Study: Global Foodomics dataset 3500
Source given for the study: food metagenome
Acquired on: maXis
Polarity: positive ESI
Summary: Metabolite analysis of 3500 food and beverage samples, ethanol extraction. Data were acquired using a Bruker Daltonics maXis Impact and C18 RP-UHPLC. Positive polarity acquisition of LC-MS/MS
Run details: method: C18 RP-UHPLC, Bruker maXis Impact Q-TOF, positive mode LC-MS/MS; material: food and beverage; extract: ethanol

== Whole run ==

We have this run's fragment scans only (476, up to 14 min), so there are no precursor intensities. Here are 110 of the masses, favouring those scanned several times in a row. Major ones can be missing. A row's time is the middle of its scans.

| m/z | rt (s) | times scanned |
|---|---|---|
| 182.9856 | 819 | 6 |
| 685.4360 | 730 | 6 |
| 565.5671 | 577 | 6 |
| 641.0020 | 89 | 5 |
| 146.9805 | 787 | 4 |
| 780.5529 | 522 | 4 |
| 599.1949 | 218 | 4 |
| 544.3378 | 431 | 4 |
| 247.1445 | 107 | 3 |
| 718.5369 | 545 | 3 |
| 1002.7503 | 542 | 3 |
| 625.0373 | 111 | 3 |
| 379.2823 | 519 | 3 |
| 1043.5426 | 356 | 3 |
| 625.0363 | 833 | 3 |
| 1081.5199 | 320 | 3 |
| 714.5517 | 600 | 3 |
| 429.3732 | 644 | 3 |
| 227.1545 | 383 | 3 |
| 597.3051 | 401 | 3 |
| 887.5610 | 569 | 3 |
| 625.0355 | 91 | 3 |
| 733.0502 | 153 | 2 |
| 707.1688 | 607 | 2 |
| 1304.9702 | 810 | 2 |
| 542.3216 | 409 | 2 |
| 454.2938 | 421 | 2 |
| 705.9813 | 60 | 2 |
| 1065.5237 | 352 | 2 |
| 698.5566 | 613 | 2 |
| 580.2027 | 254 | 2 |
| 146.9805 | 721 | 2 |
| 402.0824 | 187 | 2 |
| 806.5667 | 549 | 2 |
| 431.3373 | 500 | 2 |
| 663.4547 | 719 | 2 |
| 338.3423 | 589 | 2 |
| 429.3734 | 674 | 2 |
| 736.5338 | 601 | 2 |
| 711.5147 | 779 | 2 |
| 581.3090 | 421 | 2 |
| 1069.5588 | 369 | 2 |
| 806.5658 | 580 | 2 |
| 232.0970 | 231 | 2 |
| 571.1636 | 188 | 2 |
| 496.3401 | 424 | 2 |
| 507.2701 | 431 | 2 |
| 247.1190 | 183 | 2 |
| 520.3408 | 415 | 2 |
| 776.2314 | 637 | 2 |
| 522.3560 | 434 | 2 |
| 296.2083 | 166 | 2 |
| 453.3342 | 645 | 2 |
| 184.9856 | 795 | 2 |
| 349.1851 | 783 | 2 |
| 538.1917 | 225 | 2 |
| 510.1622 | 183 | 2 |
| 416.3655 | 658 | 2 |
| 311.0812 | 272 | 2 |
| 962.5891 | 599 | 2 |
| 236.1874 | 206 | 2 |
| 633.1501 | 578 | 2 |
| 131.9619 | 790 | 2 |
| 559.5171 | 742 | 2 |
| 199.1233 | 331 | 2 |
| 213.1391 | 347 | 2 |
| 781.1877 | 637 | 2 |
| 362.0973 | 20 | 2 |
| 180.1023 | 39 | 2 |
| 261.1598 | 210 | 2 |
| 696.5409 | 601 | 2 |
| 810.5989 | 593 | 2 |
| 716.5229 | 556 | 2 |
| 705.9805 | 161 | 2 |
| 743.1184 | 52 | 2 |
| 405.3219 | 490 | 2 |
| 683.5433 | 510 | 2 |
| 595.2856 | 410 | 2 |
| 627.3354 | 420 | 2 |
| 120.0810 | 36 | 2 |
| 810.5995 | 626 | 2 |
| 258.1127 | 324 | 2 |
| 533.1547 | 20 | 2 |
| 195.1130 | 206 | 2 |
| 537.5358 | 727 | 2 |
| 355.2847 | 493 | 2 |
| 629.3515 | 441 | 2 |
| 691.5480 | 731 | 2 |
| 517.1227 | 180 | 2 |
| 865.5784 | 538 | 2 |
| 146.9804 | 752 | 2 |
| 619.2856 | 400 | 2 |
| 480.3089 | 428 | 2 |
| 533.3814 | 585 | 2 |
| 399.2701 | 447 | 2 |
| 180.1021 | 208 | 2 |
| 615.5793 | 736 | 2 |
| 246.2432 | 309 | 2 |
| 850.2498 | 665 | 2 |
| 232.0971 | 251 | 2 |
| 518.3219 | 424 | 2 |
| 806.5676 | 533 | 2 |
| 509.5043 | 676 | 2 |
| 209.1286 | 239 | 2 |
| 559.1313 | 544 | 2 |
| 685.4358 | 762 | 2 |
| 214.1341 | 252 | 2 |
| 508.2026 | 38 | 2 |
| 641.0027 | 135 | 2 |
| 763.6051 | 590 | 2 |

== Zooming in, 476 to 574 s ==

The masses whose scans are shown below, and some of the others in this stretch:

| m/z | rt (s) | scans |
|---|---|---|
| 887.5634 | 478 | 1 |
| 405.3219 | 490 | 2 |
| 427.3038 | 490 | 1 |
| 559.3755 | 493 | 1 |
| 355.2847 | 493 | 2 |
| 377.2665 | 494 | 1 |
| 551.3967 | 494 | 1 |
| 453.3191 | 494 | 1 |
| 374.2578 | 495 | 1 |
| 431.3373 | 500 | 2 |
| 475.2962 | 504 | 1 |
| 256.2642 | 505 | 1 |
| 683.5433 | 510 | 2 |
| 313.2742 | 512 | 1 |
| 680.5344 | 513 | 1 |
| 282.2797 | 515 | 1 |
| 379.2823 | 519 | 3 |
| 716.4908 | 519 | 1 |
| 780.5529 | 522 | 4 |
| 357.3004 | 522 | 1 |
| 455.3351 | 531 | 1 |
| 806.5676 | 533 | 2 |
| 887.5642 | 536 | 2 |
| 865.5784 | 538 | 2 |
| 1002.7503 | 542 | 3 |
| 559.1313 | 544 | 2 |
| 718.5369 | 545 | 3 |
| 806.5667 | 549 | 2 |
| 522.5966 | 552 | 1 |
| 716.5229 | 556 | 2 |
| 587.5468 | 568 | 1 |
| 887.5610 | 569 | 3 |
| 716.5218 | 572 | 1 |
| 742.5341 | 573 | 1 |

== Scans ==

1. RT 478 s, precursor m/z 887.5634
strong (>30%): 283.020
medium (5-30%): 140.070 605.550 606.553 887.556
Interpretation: Ion C45H85NaO13P+, likely [M+Na]+ of C45H85O13P; structure open. Likely class: Glycerophospholipids.
Assigned peaks:
m/z 283.020 C6H13NaO9P+
m/z 887.556 C45H85NaO13P+ (precursor)

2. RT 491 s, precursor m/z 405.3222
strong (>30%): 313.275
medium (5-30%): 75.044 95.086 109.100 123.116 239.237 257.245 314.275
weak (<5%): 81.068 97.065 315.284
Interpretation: Tentatively [3-(2,3-dihydroxypropoxy)-2-hydroxypropyl] hexadecanoate, CCCCCCCCCCCCCCCC(=O)OCC(O)COCC(O)CO or a related isomer (C22H44O6, [M+H]+). Likely class: Glycerolipids.
Assigned peaks:
m/z 75.044 C3H7O2+
m/z 95.086 C7H11+
m/z 97.065 C6H9O+
m/z 123.116 C9H15+
m/z 239.237 C16H31O+
m/z 313.275 C19H37O3+ loss of C3H8O3
Possible structures for C22H44O6 [M+H]+ (probability):
[3-(2,3-dihydroxypropoxy)-2-hydroxypropyl] hexadecanoate, CCCCCCCCCCCCCCCC(=O)OCC(O)COCC(O)CO (29%)
CCCCCCCCCCCCCCCC(=O)OC(CO)COCC(O)CO (in silico) (3%)
something else (68%)

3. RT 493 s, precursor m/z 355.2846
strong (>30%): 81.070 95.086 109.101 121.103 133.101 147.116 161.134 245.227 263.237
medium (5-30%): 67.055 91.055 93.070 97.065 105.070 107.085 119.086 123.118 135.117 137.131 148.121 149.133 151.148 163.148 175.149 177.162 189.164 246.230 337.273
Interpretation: Ion C21H39O4+, likely [M+H]+ of C21H38O4; structure open.
Assigned peaks:
m/z 67.055 C5H7+
m/z 81.070 C6H9+
m/z 91.055 C7H7+
m/z 93.070 C7H9+
m/z 95.086 C7H11+
m/z 97.065 C6H9O+
m/z 105.070 C8H9+
m/z 107.085 C8H11+
m/z 109.101 C8H13+
m/z 119.086 C9H11+
m/z 123.118 C9H15+
m/z 133.101 C10H13+
m/z 135.117 C10H15+
m/z 147.116 C11H15+
m/z 149.133 C11H17+
m/z 151.148 C11H19+
m/z 161.134 C12H17+
m/z 163.148 C12H19+
m/z 175.149 C13H19+
m/z 189.164 C14H21+
m/z 245.227 C18H29+
m/z 263.237 C18H31O+ loss of C3H8O3

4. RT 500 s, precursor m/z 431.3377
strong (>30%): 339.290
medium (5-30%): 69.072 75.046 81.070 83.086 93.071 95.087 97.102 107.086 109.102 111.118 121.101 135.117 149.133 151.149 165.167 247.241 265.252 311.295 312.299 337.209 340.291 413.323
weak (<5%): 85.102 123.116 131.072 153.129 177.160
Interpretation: Ion C24H47O6+, likely [M+H]+ of C24H46O6; structure open. Likely class: Glycerolipids.
Assigned peaks:
m/z 81.070 C6H9+
m/z 83.086 C6H11+
m/z 85.102 C6H13+
m/z 93.071 C7H9+
m/z 95.087 C7H11+
m/z 97.102 C7H13+
m/z 107.086 C8H11+
m/z 109.102 C8H13+
m/z 111.118 C8H15+
m/z 121.101 C9H13+
m/z 123.116 C9H15+
m/z 131.072 C6H11O3+
m/z 135.117 C10H15+
m/z 149.133 C11H17+
m/z 151.149 C11H19+
m/z 153.129 C10H17O+
m/z 311.295 C20H39O2+
m/z 339.290 C21H39O3+ loss of C3H8O3
Possible structures for C24H46O6 [M+H]+ (probability):
Diglyceryl monooleate, CCCCCCCCC=CCCCCCCCC(=O)OCC(O)COCC(O)CO (18%)
[2-(2,3-dihydroxypropoxy)-3-hydroxypropyl] octadec-9-enoate, CCCCCCCCC=CCCCCCCCC(=O)OCC(CO)OCC(O)CO (15%)
CCCCCCCCC=CCCCCCCCC(=O)OC(CO)COCC(O)CO (10%)
something else (57%)

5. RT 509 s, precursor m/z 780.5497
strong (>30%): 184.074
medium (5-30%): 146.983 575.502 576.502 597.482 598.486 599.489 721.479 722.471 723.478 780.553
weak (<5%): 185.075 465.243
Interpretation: Ion formula probably C42H80NNaO8P+. Likely class: Glycerophospholipids.
Assigned peaks:
m/z 146.983 C2H5NaO4P+
m/z 575.502 C35H68NaO4+
m/z 721.479 C39H71NaO8P+ loss of C3H9N
m/z 780.553 C42H80NNaO8P+ (precursor)

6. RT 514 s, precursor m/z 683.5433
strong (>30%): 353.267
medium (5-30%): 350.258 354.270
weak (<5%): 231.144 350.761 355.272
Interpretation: Composition C38H76NaO8+; not identified further.
Assigned peaks:
m/z 353.267 C19H38NaO4+

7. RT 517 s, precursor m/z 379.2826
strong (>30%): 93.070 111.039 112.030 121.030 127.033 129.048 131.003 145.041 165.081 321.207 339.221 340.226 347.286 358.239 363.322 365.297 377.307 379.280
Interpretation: Composition C21H40NaO4+; not identified further. Another ion of the same compound would help confirm this. Much of the strong signal is not assigned to this ion.

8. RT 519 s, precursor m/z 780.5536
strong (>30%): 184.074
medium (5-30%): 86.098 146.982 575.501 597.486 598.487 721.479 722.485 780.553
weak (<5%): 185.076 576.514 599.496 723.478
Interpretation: Ion formula probably C42H80NNaO8P+. Likely class: Glycerophospholipids.
Assigned peaks:
m/z 86.098 C5H12N+
m/z 146.982 C2H5NaO4P+
m/z 575.501 C35H68NaO4+
m/z 721.479 C39H71NaO8P+ loss of C3H9N
m/z 780.553 C42H80NNaO8P+ (precursor)

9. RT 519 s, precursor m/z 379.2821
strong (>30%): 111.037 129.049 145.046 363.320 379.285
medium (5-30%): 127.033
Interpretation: Composition C21H40NaO4+; not identified further. Another ion of the same compound would help confirm this. Much of the strong signal is not assigned to this ion.

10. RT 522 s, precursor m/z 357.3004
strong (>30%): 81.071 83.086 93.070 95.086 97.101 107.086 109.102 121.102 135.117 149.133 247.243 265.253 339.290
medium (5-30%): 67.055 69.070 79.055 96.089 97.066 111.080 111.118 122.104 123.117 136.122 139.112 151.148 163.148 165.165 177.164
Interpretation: [M+H]+ of MG 18:1, C21H40O4; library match, given at the level the spectrum supports. Belongs to monoacylglycerol.
Assigned peaks:
m/z 79.055 C6H7+
m/z 81.071 C6H9+
m/z 83.086 C6H11+
m/z 93.070 C7H9+
m/z 95.086 C7H11+
m/z 97.066 C6H9O+
m/z 97.101 C7H13+
m/z 107.086 C8H11+
m/z 109.102 C8H13+
m/z 111.080 C7H11O+
m/z 111.118 C8H15+
m/z 121.102 C9H13+
m/z 123.117 C9H15+
m/z 135.117 C10H15+
m/z 139.112 C9H15O+
m/z 149.133 C11H17+
m/z 151.148 C11H19+
m/z 165.165 C12H21+
m/z 247.243 C18H31+
m/z 265.253 C18H33O+ loss of C3H8O3
m/z 339.290 C21H39O3+ loss of H2O

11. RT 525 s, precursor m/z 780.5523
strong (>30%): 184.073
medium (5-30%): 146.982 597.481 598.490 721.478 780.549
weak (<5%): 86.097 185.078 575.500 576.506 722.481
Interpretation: Ion formula probably C42H80NNaO8P+. Likely class: Glycerophospholipids.
Assigned peaks:
m/z 146.982 C2H5NaO4P+
m/z 721.478 C39H71NaO8P+ loss of C3H9N
m/z 780.549 C42H80NNaO8P+ (precursor)

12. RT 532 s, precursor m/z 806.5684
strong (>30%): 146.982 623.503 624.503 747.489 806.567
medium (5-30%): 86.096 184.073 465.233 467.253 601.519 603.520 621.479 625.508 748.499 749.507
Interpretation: Ion formula probably C44H82NNaO8P+. Likely class: Glycerophospholipids.
Assigned peaks:
m/z 86.096 C5H12N+
m/z 146.982 C2H5NaO4P+
m/z 467.253 C23H41NaO6P+
m/z 806.567 C44H82NNaO8P+ (precursor)

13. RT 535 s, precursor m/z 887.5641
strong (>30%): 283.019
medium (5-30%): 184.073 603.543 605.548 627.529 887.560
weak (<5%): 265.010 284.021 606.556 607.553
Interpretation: Composition C45H85NaO13P+; not identified further.

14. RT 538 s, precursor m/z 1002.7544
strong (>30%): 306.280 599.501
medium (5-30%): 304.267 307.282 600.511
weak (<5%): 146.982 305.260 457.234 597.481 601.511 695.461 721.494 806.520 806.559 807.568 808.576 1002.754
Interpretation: Ion C59H105NO9P+, likely [M+H]+ of C59H104NO9P; structure open. Likely class: Glycerophospholipids.
Assigned peaks:
m/z 306.280 C20H36NO+
m/z 600.511 C39H68O4+•
m/z 1002.754 C59H105NO9P+ (precursor)

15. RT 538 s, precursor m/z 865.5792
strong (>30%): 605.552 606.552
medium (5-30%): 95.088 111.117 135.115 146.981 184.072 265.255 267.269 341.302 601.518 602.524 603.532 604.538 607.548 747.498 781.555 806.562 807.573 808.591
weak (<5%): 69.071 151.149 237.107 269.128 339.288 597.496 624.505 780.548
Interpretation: Lipid PI 36:1 (C45H85O13P, [M+H]+); chains and positions are not fixed. Another ion of the same compound would help confirm this.
Assigned peaks:
m/z 69.071 C5H9+
m/z 111.117 C8H15+
m/z 151.149 C11H19+
m/z 267.269 C18H35O+
m/z 605.552 C39H73O4+
m/z 607.548 C42H71O2+
m/z 747.498 C43H72O8P+

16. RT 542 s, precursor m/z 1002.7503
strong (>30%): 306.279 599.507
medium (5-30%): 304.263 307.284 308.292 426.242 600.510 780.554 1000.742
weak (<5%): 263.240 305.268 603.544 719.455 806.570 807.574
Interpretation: Ion C59H105NO9P+, likely [M+H]+ of C59H104NO9P; structure open. Likely class: Glycerophospholipids.
Assigned peaks:
m/z 304.263 C20H34NO+
m/z 306.279 C20H36NO+
m/z 599.507 C39H67O4+
m/z 780.554 C44H79NO8P+

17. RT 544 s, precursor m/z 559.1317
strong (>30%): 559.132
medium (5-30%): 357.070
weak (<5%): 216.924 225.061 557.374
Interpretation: Reads as siloxane background ion. A better scan would help confirm this.

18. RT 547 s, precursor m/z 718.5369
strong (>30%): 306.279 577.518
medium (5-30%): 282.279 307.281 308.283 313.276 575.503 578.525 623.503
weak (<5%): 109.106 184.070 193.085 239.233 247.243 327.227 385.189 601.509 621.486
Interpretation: Fragments are those of a phosphatidylethanolamine. Mass fits PE 34:1, C39H76NO8P, as [M+H]+.
Assigned peaks:
m/z 247.243 C18H31+
m/z 282.279 C18H36NO+
m/z 575.503 C37H67O4+
m/z 621.486 C34H70O7P+ loss of C5H7NO
m/z 623.503 C34H72O7P+ loss of C5H5NO

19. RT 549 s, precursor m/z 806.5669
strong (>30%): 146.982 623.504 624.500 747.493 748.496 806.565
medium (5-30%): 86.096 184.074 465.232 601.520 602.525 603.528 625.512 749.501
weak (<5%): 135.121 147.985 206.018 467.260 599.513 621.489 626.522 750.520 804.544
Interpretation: Ion formula probably C44H82NNaO8P+. Likely class: Glycerophospholipids.
Assigned peaks:
m/z 86.096 C5H12N+
m/z 146.982 C2H5NaO4P+
m/z 621.489 C41H65O4+
m/z 747.493 C41H73NaO8P+ loss of C3H9N
m/z 749.501 C40H73NNaO8P+•
m/z 806.565 C44H82NNaO8P+ (precursor)

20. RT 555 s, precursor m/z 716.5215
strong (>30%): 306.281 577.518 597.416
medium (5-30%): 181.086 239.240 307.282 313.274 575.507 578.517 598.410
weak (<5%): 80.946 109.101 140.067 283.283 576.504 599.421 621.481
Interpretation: Ion C39H75NO8P+, likely [M+H]+ of C39H74NO8P; structure open. Likely class: Glycerophospholipids. A better scan would help confirm this.
Assigned peaks:
m/z 109.101 C8H13+
m/z 181.086 C10H13O3+
m/z 306.281 C20H36NO+
m/z 313.274 C19H37O3+
m/z 575.507 C37H67O4+
m/z 578.517 C36H68NO4+
m/z 597.416 C33H60NO6P+•

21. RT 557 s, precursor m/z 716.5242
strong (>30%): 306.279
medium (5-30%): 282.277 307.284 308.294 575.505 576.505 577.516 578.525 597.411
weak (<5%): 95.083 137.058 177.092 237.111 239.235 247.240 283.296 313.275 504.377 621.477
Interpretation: Ion C39H75NO8P+, likely [M+H]+ of C39H74NO8P; structure open. Likely class: Glycerophospholipids. A better scan would help confirm this.
Assigned peaks:
m/z 306.279 C20H36NO+
m/z 313.275 C19H37O3+
m/z 575.505 C37H67O4+

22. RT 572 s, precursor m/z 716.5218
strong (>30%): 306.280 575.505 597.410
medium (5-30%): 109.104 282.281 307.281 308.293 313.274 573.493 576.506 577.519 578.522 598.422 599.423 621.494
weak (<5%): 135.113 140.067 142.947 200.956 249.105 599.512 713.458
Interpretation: Lipid: PE 34:2 (C39H74NO8P, [M+H]+).
Assigned peaks:
m/z 306.280 C20H36NO+
m/z 313.274 C19H37O3+
m/z 575.505 C37H67O4+
m/z 577.519 C37H69O4+
m/z 599.423 C37H60O4P+

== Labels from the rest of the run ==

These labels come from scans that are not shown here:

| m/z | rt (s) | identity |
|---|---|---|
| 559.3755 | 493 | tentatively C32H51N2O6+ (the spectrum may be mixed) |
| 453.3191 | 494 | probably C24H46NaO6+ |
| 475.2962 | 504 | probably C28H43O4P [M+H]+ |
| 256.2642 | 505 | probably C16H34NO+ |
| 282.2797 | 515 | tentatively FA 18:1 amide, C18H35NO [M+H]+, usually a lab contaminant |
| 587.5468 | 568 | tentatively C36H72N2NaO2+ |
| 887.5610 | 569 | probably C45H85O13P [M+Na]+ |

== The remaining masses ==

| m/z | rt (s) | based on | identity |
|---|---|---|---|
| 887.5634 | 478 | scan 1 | probably C45H85O13P [M+Na]+ |
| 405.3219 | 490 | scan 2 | tentatively [3-(2,3-dihydroxypropoxy)-2-hydroxypropyl] hexadecanoate or an isomer, C22H44O6 [M+H]+, usually a lab contaminant |
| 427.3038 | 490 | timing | probably [M+Na]+ of the molecule that gives 405.3219 (C22H44O6), usually a lab contaminant |
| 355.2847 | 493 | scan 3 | probably C21H38O4 [M+H]+ |
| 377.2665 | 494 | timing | probably [M+Na]+ of the molecule that gives 355.2847 (C21H38O4) |
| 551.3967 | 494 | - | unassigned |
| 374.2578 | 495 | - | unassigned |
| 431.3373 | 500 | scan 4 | probably C24H46O6 [M+H]+ |
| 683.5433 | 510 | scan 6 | C38H76NaO8+ |
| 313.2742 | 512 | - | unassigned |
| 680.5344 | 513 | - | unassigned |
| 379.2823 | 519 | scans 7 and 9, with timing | probably [M+Na]+ of the molecule that gives 357.3004 (putatively MG 18:1) |
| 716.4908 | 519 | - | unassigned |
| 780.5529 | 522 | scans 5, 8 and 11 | tentatively C42H80NNaO8P+ |
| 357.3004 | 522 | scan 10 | putatively MG 18:1, C21H40O4 [M+H]+ |
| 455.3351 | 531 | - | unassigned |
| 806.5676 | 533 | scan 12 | tentatively C44H82NNaO8P+ |
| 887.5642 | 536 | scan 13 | probably C45H85NaO13P+ |
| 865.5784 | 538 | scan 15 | likely PI 36:1, C45H85O13P [M+H]+ |
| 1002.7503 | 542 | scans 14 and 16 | probably C59H104NO9P [M+H]+ |
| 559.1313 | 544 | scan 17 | probably a siloxane background ion |
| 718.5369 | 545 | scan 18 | PE 34:1, C39H76NO8P [M+H]+ |
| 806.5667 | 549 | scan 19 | tentatively C44H82NNaO8P+ |
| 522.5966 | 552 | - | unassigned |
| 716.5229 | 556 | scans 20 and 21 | probably C39H74NO8P [M+H]+ |
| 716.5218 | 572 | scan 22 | PE 34:2, C39H74NO8P [M+H]+ |
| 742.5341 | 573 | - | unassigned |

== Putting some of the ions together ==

- At 490 s, 2 masses probably come from one molecule, tentatively [3-(2,3-dihydroxypropoxy)-2-hydroxypropyl] hexadecanoate or an isomer (C22H44O6), usually a lab contaminant: 405.3219 [M+H]+ and 427.3038 [M+Na]+.
- At 493 s, 2 masses probably come from one molecule, C21H38O4: 355.2847 [M+H]+ and 377.2665 [M+Na]+.
- At 522 s, 2 masses probably come from one molecule, putatively MG 18:1 (C21H40O4): 357.3004 [M+H]+ and 379.2823 [M+Na]+.